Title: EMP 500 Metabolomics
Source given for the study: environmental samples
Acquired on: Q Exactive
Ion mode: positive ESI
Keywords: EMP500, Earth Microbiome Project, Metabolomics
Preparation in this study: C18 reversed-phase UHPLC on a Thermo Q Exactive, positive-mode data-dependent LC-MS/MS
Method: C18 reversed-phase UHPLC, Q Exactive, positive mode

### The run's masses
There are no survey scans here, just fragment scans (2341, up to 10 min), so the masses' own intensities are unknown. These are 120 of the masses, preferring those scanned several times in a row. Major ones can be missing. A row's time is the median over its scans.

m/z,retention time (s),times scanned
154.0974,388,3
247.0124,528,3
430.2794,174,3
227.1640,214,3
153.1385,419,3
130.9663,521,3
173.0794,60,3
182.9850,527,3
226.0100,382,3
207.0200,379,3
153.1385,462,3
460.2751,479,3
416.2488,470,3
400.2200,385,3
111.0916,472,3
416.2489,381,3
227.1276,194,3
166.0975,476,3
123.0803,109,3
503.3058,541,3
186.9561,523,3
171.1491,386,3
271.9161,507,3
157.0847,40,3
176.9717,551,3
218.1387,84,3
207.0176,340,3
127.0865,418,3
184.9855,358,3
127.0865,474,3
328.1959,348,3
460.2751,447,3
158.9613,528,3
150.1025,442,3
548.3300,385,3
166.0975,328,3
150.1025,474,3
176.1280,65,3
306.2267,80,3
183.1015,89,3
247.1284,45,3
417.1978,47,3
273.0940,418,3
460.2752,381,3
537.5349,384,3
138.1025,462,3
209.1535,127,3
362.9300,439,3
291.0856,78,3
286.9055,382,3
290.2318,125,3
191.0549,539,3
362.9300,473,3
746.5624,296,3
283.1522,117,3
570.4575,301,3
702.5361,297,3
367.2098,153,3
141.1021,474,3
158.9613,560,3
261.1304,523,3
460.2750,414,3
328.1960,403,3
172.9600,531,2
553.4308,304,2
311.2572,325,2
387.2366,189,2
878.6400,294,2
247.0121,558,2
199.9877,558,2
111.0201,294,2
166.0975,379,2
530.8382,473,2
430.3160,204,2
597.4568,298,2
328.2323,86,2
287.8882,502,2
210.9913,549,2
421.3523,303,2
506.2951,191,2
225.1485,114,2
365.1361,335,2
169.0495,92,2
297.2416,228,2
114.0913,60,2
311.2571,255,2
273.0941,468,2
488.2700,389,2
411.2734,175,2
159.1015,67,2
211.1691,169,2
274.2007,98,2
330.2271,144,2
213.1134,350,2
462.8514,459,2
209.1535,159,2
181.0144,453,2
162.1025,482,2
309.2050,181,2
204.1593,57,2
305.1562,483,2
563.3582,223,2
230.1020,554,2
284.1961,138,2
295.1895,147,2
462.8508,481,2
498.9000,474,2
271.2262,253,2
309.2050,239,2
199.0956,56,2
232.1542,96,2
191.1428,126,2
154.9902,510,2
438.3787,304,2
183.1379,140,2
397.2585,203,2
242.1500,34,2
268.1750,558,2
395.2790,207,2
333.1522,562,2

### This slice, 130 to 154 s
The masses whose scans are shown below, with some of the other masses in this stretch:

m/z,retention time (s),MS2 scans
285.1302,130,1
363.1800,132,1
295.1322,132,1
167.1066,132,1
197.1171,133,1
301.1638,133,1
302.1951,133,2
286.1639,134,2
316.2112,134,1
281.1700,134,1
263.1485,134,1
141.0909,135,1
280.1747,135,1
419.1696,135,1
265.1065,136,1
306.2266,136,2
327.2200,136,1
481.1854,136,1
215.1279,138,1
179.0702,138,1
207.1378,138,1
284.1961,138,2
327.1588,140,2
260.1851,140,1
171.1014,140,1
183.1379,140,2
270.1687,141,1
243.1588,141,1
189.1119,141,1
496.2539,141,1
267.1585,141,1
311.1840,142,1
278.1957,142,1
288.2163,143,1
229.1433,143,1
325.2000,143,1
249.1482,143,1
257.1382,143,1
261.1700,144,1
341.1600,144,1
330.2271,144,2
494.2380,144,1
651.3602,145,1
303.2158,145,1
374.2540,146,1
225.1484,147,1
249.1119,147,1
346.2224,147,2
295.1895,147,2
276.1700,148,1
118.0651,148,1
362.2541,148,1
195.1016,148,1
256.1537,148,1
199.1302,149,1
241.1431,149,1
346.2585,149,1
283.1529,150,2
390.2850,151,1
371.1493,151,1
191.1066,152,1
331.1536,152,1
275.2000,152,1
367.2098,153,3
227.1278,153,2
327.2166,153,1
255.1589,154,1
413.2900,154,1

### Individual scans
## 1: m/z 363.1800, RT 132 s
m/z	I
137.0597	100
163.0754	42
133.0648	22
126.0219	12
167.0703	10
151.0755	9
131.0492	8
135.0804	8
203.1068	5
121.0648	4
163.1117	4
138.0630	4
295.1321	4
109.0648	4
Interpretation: Ion formula C20H27O6+; adduct and structure open. (p = 1.00).
Assigned peaks:
  m/z 121.0648 C8H9O+
  m/z 131.0492 C9H7O+
  m/z 133.0648 C9H9O+
  m/z 135.0804 C9H11O+
  m/z 137.0597 C8H9O2+
  m/z 151.0755 C9H11O2+
  m/z 163.0754 C10H11O2+
  m/z 163.1117 C11H15O+
  m/z 167.0703 C9H11O3+
  m/z 203.1068 C13H15O2+

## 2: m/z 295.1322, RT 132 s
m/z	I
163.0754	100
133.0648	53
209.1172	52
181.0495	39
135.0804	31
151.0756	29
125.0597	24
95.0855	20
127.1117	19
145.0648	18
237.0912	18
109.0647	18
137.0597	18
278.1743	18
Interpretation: Ion formula C19H19O3+; adduct and structure open. (p = 0.99).
Assigned peaks:
  m/z 95.0855 C7H11+
  m/z 109.0647 C7H9O+
  m/z 125.0597 C7H9O2+
  m/z 133.0648 C9H9O+
  m/z 135.0804 C9H11O+
  m/z 137.0597 C8H9O2+
  m/z 145.0648 C10H9O+
  m/z 151.0756 C9H11O2+
  m/z 163.0754 C10H11O2+
  m/z 237.0912 C16H13O2+

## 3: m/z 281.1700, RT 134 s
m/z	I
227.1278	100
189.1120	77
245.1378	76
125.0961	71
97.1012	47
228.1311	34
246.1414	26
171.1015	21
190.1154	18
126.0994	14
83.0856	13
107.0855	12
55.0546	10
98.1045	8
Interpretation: Small ions: 107.0855 C8H11+, 97.1012 C7H13+, 83.0856 C6H11+, 55.0546 C4H7+. No confident formula. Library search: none.

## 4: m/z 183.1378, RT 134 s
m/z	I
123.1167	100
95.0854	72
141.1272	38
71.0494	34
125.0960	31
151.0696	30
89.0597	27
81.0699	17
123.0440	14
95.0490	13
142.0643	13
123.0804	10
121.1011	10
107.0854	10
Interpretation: Ion formula C11H19O2+; adduct and structure open. (p = 1.00).
Assigned peaks:
  m/z 71.0494 C4H7O+
  m/z 81.0699 C6H9+
  m/z 95.0490 C6H7O+
  m/z 95.0854 C7H11+
  m/z 107.0854 C8H11+
  m/z 121.1011 C9H13+
  m/z 123.0804 C8H11O+
  m/z 123.1167 C9H15+
  m/z 125.0960 C8H13O+
  m/z 141.1272 C9H17O+

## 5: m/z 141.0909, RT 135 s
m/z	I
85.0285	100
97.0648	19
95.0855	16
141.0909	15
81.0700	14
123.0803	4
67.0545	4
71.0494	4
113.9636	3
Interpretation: Ion formula C8H13O2+; adduct and structure open. A better scan would help confirm this. (p = 0.98).
Assigned peaks:
  m/z 81.0700 C6H9+
  m/z 85.0285 C4H5O2+
  m/z 95.0855 C7H11+
  m/z 97.0648 C6H9O+
  m/z 123.0803 C8H11O+
  m/z 141.0909 C8H13O2+ precursor

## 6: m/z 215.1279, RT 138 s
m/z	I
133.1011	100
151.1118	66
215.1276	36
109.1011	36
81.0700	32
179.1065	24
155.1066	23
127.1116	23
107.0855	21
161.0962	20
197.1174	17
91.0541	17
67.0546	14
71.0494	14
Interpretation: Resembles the [M+H]+ spectrum of Dodecanedioic acid (O=C(O)CCCCCCCCCCC(=O)O, m/z 231.1591); the precursor differs by -CH4. (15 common, 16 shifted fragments) Likely C11H18O4, observed as [M+H]+. Treat the relationship as a lead only.
Assigned peaks:
  m/z 67.0546 C5H7+
  m/z 71.0494 C4H7O+
  m/z 81.0700 C6H9+
  m/z 91.0541 C7H7+
  m/z 107.0855 C8H11+
  m/z 109.1011 C8H13+
  m/z 133.1011 C10H13+
  m/z 151.1118 C10H15O+
  m/z 161.0962 C11H13O+
  m/z 179.1065 C11H15O2+
  m/z 197.1174 C11H17O3+
  m/z 215.1276 C11H19O4+ precursor

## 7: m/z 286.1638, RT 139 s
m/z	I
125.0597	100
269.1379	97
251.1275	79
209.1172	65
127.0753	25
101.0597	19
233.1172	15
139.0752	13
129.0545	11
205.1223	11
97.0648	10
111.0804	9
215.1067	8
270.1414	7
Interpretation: Ion C14H24NO5+, likely [M+NH4]+ of C14H20O5; structure open. (p = 0.99).
Assigned peaks:
  m/z 97.0648 C6H9O+
  m/z 101.0597 C5H9O2+
  m/z 111.0804 C7H11O+
  m/z 125.0597 C7H9O2+
  m/z 127.0753 C7H11O2+
  m/z 129.0545 C6H9O3+
  m/z 139.0752 C8H11O2+
  m/z 205.1223 C13H17O2+
  m/z 209.1172 C12H17O3+
  m/z 215.1067 C14H15O2+
  m/z 233.1172 C14H17O3+
  m/z 251.1275 C14H19O4+
  m/z 269.1379 C14H21O5+
Possible structures for C14H20O5 [M+NH4]+ (probability):
  CC1(C2CCC(C3(C)CCC(=O)O3)O2)CCC(=O)O1 47%
  not listed 53%

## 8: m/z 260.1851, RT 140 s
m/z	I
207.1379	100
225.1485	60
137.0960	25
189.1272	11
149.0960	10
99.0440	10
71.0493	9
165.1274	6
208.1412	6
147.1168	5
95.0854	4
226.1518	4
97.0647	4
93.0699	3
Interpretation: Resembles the [M+NH4]+ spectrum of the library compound (CC(C)(O)C1CC=C(CCO)C(O)C1, m/z 218.1751); the precursor differs by +C2H2O. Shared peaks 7, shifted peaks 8. Likely C13H22O4, observed as [M+NH4]+. The formula is firmer than the structure.
Assigned peaks:
  m/z 93.0699 C7H9+
  m/z 95.0854 C7H11+
  m/z 97.0647 C6H9O+
  m/z 137.0960 C9H13O+
  m/z 147.1168 C11H15+
  m/z 149.0960 C10H13O+
  m/z 165.1274 C11H17O+
  m/z 189.1272 C13H17O+
  m/z 207.1379 C13H19O2+
  m/z 225.1485 C13H21O3+

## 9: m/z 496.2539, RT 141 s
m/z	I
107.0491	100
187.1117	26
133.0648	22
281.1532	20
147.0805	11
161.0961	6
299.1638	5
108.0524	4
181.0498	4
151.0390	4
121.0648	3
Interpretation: Tentatively OCC1OC(OC(CCc2ccc(O)cc2)CC(O)CCc2ccc(O)cc2)C(O)C(O)C1O or a related isomer (C25H34O9, [M+NH4]+). (p = 0.51).
Assigned peaks:
  m/z 107.0491 C7H7O+
  m/z 133.0648 C9H9O+
  m/z 147.0805 C10H11O+
  m/z 161.0961 C11H13O+
  m/z 181.0498 C9H9O4+
  m/z 187.1117 C13H15O+
  m/z 299.1638 C19H23O3+

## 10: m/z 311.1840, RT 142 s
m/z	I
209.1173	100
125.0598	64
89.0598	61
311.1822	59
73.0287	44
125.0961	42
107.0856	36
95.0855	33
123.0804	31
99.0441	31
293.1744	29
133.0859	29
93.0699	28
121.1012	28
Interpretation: Precursor loses H2O to 293.1744. Ranked ion formulas (unconfirmed): C17H27O5+ 0.89. Assuming C17H27O5+: fragment formulas: 293.1744 C17H25O4+, 209.1173 C12H17O3+, 125.0961 C8H13O+, 125.0598 C7H9O2+, 123.0804 C8H11O+, 121.1012 C9H13+, 107.0856 C8H11+, 99.0441 C5H7O2+, 95.0855 C7H11+, 93.0699 C7H9+, 73.0287 C3H5O2+. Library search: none. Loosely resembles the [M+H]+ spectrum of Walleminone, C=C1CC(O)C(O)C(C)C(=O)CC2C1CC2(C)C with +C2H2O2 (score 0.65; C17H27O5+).

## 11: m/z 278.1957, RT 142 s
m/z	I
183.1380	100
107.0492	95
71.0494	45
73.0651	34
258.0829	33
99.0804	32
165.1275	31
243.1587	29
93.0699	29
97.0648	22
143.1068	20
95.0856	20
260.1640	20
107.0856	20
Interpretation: Ion C13H28NO5+, likely [M+NH4]+ of C13H24O5; structure open. (p = 0.95).
Assigned peaks:
  m/z 71.0494 C4H7O+
  m/z 73.0651 C4H9O+
  m/z 93.0699 C7H9+
  m/z 95.0856 C7H11+
  m/z 97.0648 C6H9O+
  m/z 99.0804 C6H11O+
  m/z 107.0492 C7H7O+
  m/z 107.0856 C8H11+
  m/z 143.1068 C8H15O2+
  m/z 165.1275 C11H17O+
  m/z 183.1380 C11H19O2+
  m/z 243.1587 C13H23O4+

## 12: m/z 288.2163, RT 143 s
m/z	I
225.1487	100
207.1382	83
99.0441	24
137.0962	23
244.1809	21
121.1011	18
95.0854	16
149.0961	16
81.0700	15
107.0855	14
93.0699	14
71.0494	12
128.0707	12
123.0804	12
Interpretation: Ion C15H30NO4+, likely [M+NH4]+ of C15H26O4; structure open. (p = 0.83).
Assigned peaks:
  m/z 71.0494 C4H7O+
  m/z 81.0700 C6H9+
  m/z 93.0699 C7H9+
  m/z 95.0854 C7H11+
  m/z 99.0441 C5H7O2+
  m/z 107.0855 C8H11+
  m/z 121.1011 C9H13+
  m/z 123.0804 C8H11O+
  m/z 137.0962 C9H13O+
  m/z 149.0961 C10H13O+
  m/z 207.1382 C13H19O2+
  m/z 225.1487 C13H21O3+

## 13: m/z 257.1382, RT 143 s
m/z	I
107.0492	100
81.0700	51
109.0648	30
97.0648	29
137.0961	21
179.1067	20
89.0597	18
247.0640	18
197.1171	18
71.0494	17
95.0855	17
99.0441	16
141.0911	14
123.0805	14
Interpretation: Ion formula C13H21O5+; adduct and structure open. A better scan would help confirm this. (p = 0.98).
Assigned peaks:
  m/z 71.0494 C4H7O+
  m/z 81.0700 C6H9+
  m/z 89.0597 C4H9O2+
  m/z 95.0855 C7H11+
  m/z 97.0648 C6H9O+
  m/z 99.0441 C5H7O2+
  m/z 107.0492 C7H7O+
  m/z 109.0648 C7H9O+
  m/z 123.0805 C8H11O+
  m/z 137.0961 C9H13O+
  m/z 141.0911 C8H13O2+
  m/z 179.1067 C11H15O2+
  m/z 197.1171 C11H17O3+

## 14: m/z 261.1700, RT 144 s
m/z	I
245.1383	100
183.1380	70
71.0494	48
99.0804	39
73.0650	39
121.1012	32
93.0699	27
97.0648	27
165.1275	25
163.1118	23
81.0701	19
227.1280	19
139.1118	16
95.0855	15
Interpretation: Appears at about the same time as scan 11, and together they fit one molecule, C13H24O5, as [M+NH4]+ there and [M+H]+ here. That would make the ion C13H25O5+.
Assigned peaks:
  m/z 71.0494 C4H7O+
  m/z 73.0650 C4H9O+
  m/z 81.0701 C6H9+
  m/z 93.0699 C7H9+
  m/z 95.0855 C7H11+
  m/z 97.0648 C6H9O+
  m/z 99.0804 C6H11O+
  m/z 121.1012 C9H13+
  m/z 139.1118 C9H15O+
  m/z 163.1118 C11H15O+
  m/z 165.1275 C11H17O+
  m/z 183.1380 C11H19O2+
  m/z 227.1280 C12H19O4+
  m/z 245.1383 C12H21O5+

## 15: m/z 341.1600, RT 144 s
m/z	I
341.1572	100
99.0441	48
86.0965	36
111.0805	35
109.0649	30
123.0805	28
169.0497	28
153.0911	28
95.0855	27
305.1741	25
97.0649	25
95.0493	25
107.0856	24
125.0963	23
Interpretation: Small ions: 125.0963 C8H13O+, 123.0805 C8H11O+, 111.0805 C7H11O+, 109.0649 C7H9O+, 107.0856 C8H11+, 99.0441 C5H7O2+, 97.0649 C6H9O+, 95.0855 C7H11+, 95.0493 C6H7O+, 86.0965 C5H12N+. Often a marker: 86.0965 (leucine or isoleucine immonium); isomers are possible. No confident formula. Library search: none.

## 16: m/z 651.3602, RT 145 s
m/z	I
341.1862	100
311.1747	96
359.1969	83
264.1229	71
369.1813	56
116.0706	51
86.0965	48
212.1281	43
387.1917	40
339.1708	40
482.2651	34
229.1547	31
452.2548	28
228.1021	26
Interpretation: Best ion formula, uncertain: C32H51N4O10+. (p = 0.64).
Assigned peaks:
  m/z 86.0965 C5H12N+
  m/z 116.0706 C5H10NO2+
  m/z 212.1281 C11H18NO3+
  m/z 228.1021 C14H14NO2+
  m/z 229.1547 C11H21N2O3+
  m/z 264.1229 C14H18NO4+
  m/z 311.1747 C19H23N2O2+
  m/z 339.1708 C20H23N2O3+
  m/z 341.1862 C20H25N2O3+
  m/z 359.1969 C20H27N2O4+
  m/z 369.1813 C21H25N2O4+
  m/z 387.1917 C21H27N2O5+
  m/z 452.2548 C28H36O5+•
  m/z 482.2651 C29H38O6+•

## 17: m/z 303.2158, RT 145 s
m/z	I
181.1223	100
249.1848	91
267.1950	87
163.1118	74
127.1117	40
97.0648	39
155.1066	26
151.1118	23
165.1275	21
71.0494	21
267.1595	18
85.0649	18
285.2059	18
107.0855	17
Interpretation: Ion C16H31O5+, likely [M+H]+ of C16H30O5; structure open. (p = 0.96).
Assigned peaks:
  m/z 71.0494 C4H7O+
  m/z 85.0649 C5H9O+
  m/z 97.0648 C6H9O+
  m/z 107.0855 C8H11+
  m/z 127.1117 C8H15O+
  m/z 151.1118 C10H15O+
  m/z 155.1066 C9H15O2+
  m/z 163.1118 C11H15O+
  m/z 165.1275 C11H17O+
  m/z 249.1848 C16H25O2+
  m/z 267.1950 C16H27O3+
  m/z 285.2059 C16H29O4+

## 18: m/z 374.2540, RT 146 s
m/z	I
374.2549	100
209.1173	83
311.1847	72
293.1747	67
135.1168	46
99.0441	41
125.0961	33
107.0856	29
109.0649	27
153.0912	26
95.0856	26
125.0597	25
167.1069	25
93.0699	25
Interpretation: Ion C19H36NO6+, likely [M+NH4]+ of C19H32O6; structure open. (p = 0.84).
Assigned peaks:
  m/z 93.0699 C7H9+
  m/z 95.0856 C7H11+
  m/z 99.0441 C5H7O2+
  m/z 107.0856 C8H11+
  m/z 109.0649 C7H9O+
  m/z 125.0597 C7H9O2+
  m/z 125.0961 C8H13O+
  m/z 135.1168 C10H15+
  m/z 153.0912 C9H13O2+
  m/z 167.1069 C10H15O2+
  m/z 293.1747 C17H25O4+
  m/z 311.1847 C17H27O5+
  m/z 374.2549 C19H36NO6+ precursor

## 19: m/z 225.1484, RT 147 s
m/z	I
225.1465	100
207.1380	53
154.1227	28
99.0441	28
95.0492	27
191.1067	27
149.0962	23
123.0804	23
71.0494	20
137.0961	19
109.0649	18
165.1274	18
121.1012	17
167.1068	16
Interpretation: Precursor loses H2O to 207.1380, C2H4O2 to 165.1274. Small ions: 154.1227 C9H16NO+, 149.0962 C10H13O+, 137.0961 C9H13O+, 123.0804 C8H11O+, 121.1012 C9H13+, 109.0649 C7H9O+, 99.0441 C5H7O2+, 95.0492 C6H7O+, 71.0494 C4H7O+. No confident formula. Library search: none.

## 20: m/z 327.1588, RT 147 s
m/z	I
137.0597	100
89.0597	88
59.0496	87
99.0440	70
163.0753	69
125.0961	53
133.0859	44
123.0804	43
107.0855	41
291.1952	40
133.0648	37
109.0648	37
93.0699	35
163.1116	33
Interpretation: Best ion formula, uncertain: C20H23O4+. (p = 0.81).
Assigned peaks:
  m/z 59.0496 C3H7O+
  m/z 93.0699 C7H9+
  m/z 99.0440 C5H7O2+
  m/z 107.0855 C8H11+
  m/z 109.0648 C7H9O+
  m/z 123.0804 C8H11O+
  m/z 125.0961 C8H13O+
  m/z 133.0648 C9H9O+
  m/z 137.0597 C8H9O2+
  m/z 163.0753 C10H11O2+
  m/z 163.1116 C11H15O+

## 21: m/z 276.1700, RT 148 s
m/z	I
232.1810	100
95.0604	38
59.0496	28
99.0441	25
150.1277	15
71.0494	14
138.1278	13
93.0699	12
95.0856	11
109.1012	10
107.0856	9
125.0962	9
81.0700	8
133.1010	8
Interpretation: Ion formula C15H22N3O2+; adduct and structure open. A better scan would help confirm this. (p = 0.93).
Assigned peaks:
  m/z 59.0496 C3H7O+
  m/z 71.0494 C4H7O+
  m/z 81.0700 C6H9+
  m/z 93.0699 C7H9+
  m/z 95.0604 C5H7N2+
  m/z 95.0856 C7H11+
  m/z 99.0441 C5H7O2+
  m/z 107.0856 C8H11+
  m/z 109.1012 C8H13+
  m/z 125.0962 C8H13O+
  m/z 133.1010 C10H13+
  m/z 138.1278 C9H16N+
  m/z 150.1277 C10H16N+
  m/z 232.1810 C14H22N3+
Possible structures for C15H21N3O2 [M+H]+ (probability):
  CCCCCc1cccn1C(Cc1cnc[nH]1)C(=O)O (in silico) 10%
  not listed 90%

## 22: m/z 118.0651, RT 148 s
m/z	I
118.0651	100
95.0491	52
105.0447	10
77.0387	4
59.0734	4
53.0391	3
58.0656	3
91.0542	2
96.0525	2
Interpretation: Best ion formula, uncertain: C8H8N+.

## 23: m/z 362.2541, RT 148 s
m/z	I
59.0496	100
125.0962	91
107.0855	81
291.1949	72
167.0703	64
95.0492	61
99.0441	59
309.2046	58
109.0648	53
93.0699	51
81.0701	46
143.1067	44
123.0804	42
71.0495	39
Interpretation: Ion C18H36NO6+, likely [M+NH4]+ of C18H32O6; structure open. (p = 0.99).
Assigned peaks:
  m/z 59.0496 C3H7O+
  m/z 71.0495 C4H7O+
  m/z 81.0701 C6H9+
  m/z 93.0699 C7H9+
  m/z 95.0492 C6H7O+
  m/z 99.0441 C5H7O2+
  m/z 107.0855 C8H11+
  m/z 109.0648 C7H9O+
  m/z 123.0804 C8H11O+
  m/z 125.0962 C8H13O+
  m/z 143.1067 C8H15O2+
  m/z 167.0703 C9H11O3+
  m/z 291.1949 C18H27O3+
  m/z 309.2046 C18H29O4+
Possible structures for C18H32O6 [M+NH4]+ (probability):
  delta14-10-PhytoF, CCC(O)C=CC1OC(C(O)CCCCCCCC(=O)O)CC1O 6%
  delta14-9-PhytoF, CCC(O)C=CC(O)C1CC(O)C(CCCCCCCC(=O)O)O1 5%
  FA 18:2+4O, CCC(O)C1CC(O)C(C=CC(O)CCCCCCCC(=O)O)O1 4%
  not listed 85%

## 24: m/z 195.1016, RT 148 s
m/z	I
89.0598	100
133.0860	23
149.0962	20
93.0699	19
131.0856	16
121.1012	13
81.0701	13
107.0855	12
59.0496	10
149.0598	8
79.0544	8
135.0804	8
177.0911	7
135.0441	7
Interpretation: Ion formula C11H15O3+; adduct and structure open. A better scan would help confirm this. (p = 0.98).
Assigned peaks:
  m/z 59.0496 C3H7O+
  m/z 79.0544 C6H7+
  m/z 81.0701 C6H9+
  m/z 93.0699 C7H9+
  m/z 107.0855 C8H11+
  m/z 121.1012 C9H13+
  m/z 131.0856 C10H11+
  m/z 135.0441 C8H7O2+
  m/z 135.0804 C9H11O+
  m/z 149.0598 C9H9O2+
  m/z 149.0962 C10H13O+
  m/z 177.0911 C11H13O2+

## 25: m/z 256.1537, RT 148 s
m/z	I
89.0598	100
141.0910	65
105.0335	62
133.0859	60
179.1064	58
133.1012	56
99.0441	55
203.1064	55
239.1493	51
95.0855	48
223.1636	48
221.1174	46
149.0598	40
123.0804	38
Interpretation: Ion C13H22NO4+, likely [M+NH4]+ of C13H18O4; structure open. A better scan would help confirm this. (p = 0.91).
Assigned peaks:
  m/z 89.0598 C4H9O2+
  m/z 95.0855 C7H11+
  m/z 99.0441 C5H7O2+
  m/z 105.0335 C7H5O+
  m/z 123.0804 C8H11O+
  m/z 133.0859 C6H13O3+
  m/z 133.1012 C10H13+
  m/z 141.0910 C8H13O2+
  m/z 179.1064 C11H15O2+
  m/z 203.1064 C13H15O2+
  m/z 221.1174 C13H17O3+

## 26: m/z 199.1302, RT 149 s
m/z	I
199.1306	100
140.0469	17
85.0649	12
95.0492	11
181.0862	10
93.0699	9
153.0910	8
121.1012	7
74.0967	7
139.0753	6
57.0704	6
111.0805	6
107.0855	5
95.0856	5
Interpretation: Small ions: 74.0967 C4H12N+, 57.0704 C4H9+. No confident formula. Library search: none.

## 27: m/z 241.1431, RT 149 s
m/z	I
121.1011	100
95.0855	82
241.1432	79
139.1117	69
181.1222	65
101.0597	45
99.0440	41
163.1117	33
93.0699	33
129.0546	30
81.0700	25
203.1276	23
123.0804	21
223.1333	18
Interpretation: Ion formula C13H21O4+; adduct and structure open. (p = 0.99).
Assigned peaks:
  m/z 81.0700 C6H9+
  m/z 93.0699 C7H9+
  m/z 95.0855 C7H11+
  m/z 99.0440 C5H7O2+
  m/z 101.0597 C5H9O2+
  m/z 121.1011 C9H13+
  m/z 123.0804 C8H11O+
  m/z 129.0546 C6H9O3+
  m/z 139.1117 C9H15O+
  m/z 163.1117 C11H15O+
  m/z 181.1222 C11H17O2+
  m/z 203.1276 C10H19O4+
  m/z 223.1333 C13H19O3+
  m/z 241.1432 C13H21O4+ precursor

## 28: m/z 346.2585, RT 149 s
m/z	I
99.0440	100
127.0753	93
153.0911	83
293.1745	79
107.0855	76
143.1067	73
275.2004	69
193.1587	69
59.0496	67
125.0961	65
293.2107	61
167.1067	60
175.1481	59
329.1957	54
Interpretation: Ion C18H36NO5+, likely [M+NH4]+ of C18H32O5; structure open. (p = 0.87).
Assigned peaks:
  m/z 59.0496 C3H7O+
  m/z 99.0440 C5H7O2+
  m/z 107.0855 C8H11+
  m/z 125.0961 C8H13O+
  m/z 127.0753 C7H11O2+
  m/z 143.1067 C8H15O2+
  m/z 153.0911 C9H13O2+
  m/z 167.1067 C10H15O2+
  m/z 175.1481 C13H19+
  m/z 275.2004 C18H27O2+
  m/z 293.2107 C18H29O3+

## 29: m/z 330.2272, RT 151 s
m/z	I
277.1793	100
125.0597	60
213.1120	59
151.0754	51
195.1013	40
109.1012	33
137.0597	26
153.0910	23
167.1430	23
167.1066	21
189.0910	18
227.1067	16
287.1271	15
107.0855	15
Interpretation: Ion C17H32NO5+, likely [M+NH4]+ of C17H28O5; structure open. (p = 0.87).
Assigned peaks:
  m/z 107.0855 C8H11+
  m/z 109.1012 C8H13+
  m/z 125.0597 C7H9O2+
  m/z 137.0597 C8H9O2+
  m/z 151.0754 C9H11O2+
  m/z 153.0910 C9H13O2+
  m/z 167.1066 C10H15O2+
  m/z 167.1430 C11H19O+
  m/z 213.1120 C11H17O4+
  m/z 277.1793 C17H25O3+

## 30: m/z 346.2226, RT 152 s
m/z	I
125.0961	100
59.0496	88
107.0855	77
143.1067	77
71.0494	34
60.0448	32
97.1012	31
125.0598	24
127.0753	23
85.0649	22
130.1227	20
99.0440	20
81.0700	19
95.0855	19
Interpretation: Best ion formula, uncertain: C17H32NO6+. (p = 0.88).
Assigned peaks:
  m/z 59.0496 C3H7O+
  m/z 71.0494 C4H7O+
  m/z 81.0700 C6H9+
  m/z 85.0649 C5H9O+
  m/z 95.0855 C7H11+
  m/z 97.1012 C7H13+
  m/z 99.0440 C5H7O2+
  m/z 107.0855 C8H11+
  m/z 125.0598 C7H9O2+
  m/z 125.0961 C8H13O+
  m/z 127.0753 C7H11O2+
  m/z 143.1067 C8H15O2+

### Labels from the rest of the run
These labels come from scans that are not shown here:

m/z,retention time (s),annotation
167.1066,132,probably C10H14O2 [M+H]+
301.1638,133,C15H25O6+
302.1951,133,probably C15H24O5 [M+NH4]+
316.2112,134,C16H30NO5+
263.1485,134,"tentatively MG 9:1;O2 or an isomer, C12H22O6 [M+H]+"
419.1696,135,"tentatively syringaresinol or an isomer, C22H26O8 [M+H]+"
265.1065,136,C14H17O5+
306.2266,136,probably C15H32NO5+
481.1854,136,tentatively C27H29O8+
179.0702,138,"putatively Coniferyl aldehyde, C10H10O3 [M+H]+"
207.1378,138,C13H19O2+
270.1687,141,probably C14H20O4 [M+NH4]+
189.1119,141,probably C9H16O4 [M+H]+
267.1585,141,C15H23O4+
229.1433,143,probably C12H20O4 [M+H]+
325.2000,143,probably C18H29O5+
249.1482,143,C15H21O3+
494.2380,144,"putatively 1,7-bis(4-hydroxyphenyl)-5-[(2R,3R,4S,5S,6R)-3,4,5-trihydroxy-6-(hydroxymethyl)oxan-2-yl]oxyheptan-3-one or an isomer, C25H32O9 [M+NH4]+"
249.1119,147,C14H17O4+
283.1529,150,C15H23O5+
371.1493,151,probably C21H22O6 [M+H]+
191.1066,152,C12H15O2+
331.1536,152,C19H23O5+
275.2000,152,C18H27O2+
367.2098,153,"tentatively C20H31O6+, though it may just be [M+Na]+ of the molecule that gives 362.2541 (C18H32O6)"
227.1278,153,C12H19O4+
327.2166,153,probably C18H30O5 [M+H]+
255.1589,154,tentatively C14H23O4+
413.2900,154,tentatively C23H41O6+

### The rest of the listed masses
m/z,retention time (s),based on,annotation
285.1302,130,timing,probably [M+Na]+ of the molecule that gives 263.1485 (tentatively MG 9:1;O2 or an isomer)
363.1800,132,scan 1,C20H27O6+
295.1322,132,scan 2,C19H19O3+
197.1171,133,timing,probably [M+H-H2O]+ of the molecule that gives 215.1279 (C11H18O4)
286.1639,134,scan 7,probably C14H20O5 [M+NH4]+
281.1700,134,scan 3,no label
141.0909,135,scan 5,probably C8H13O2+
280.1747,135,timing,probably [M+NH4]+ of the molecule that gives 263.1485 (tentatively MG 9:1;O2 or an isomer)
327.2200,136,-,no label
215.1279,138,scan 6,probably C11H18O4 [M+H]+
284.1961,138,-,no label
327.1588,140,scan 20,tentatively C20H23O4+
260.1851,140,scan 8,probably C13H22O4 [M+NH4]+
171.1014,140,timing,probably [M+H-H2O]+ of the molecule that gives 189.1119 (C9H16O4)
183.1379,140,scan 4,C11H19O2+
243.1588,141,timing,probably [M+H-H2O]+ of the molecule that gives 261.1700 (C13H24O5)
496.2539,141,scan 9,"tentatively OCC1OC(OC(CCc2ccc(O)cc2)CC(O)CCc2ccc(O)cc2)C(O)C(O)C1O or an isomer, C25H34O9 [M+NH4]+"
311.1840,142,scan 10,no label
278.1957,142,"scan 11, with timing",probably [M+NH4]+ of the molecule that gives 261.1700 (C13H24O5)
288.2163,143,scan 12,probably C15H26O4 [M+NH4]+
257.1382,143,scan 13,probably C13H21O5+
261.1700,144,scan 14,probably C13H24O5 [M+H]+
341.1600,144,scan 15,no label
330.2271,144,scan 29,probably C17H28O5 [M+NH4]+
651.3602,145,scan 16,tentatively C32H51N4O10+
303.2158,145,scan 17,probably C16H30O5 [M+H]+
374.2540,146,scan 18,probably C19H32O6 [M+NH4]+
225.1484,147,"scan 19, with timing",probably [M+H-2H2O]+ of the molecule that gives 261.1700 (C13H24O5)
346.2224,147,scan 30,tentatively C17H32NO6+
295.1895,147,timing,probably [M+H-H2O]+ of the molecule that gives 330.2271 (C17H28O5)
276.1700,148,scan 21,probably C15H22N3O2+
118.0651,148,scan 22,tentatively C8H8N+
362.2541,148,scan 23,probably C18H32O6 [M+NH4]+
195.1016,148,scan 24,probably C11H15O3+
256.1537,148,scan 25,probably C13H18O4 [M+NH4]+
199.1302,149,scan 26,no label
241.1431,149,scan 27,C13H21O4+
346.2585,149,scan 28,probably C18H32O5 [M+NH4]+
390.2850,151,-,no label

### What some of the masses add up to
- At 134 s, 3 masses probably come from one molecule, tentatively MG 9:1;O2 or an isomer (C12H22O6): 263.1485 [M+H]+, 285.1302 [M+Na]+ and 280.1747 [M+NH4]+.
- At 138 s, 2 masses probably come from one molecule, C11H18O4: 215.1279 [M+H]+ and 197.1171 [M+H-H2O]+.
- At 141 s, 2 masses probably come from one molecule, C9H16O4: 189.1119 [M+H]+ and 171.1014 [M+H-H2O]+.
- At 144 s, 4 masses probably come from one molecule, C13H24O5: 261.1700 [M+H]+, 278.1957 [M+NH4]+, 243.1588 [M+H-H2O]+ and 225.1484 [M+H-2H2O]+.
- At 144 s, 2 masses probably come from one molecule, C17H28O5: 330.2271 [M+NH4]+ and 295.1895 [M+H-H2O]+.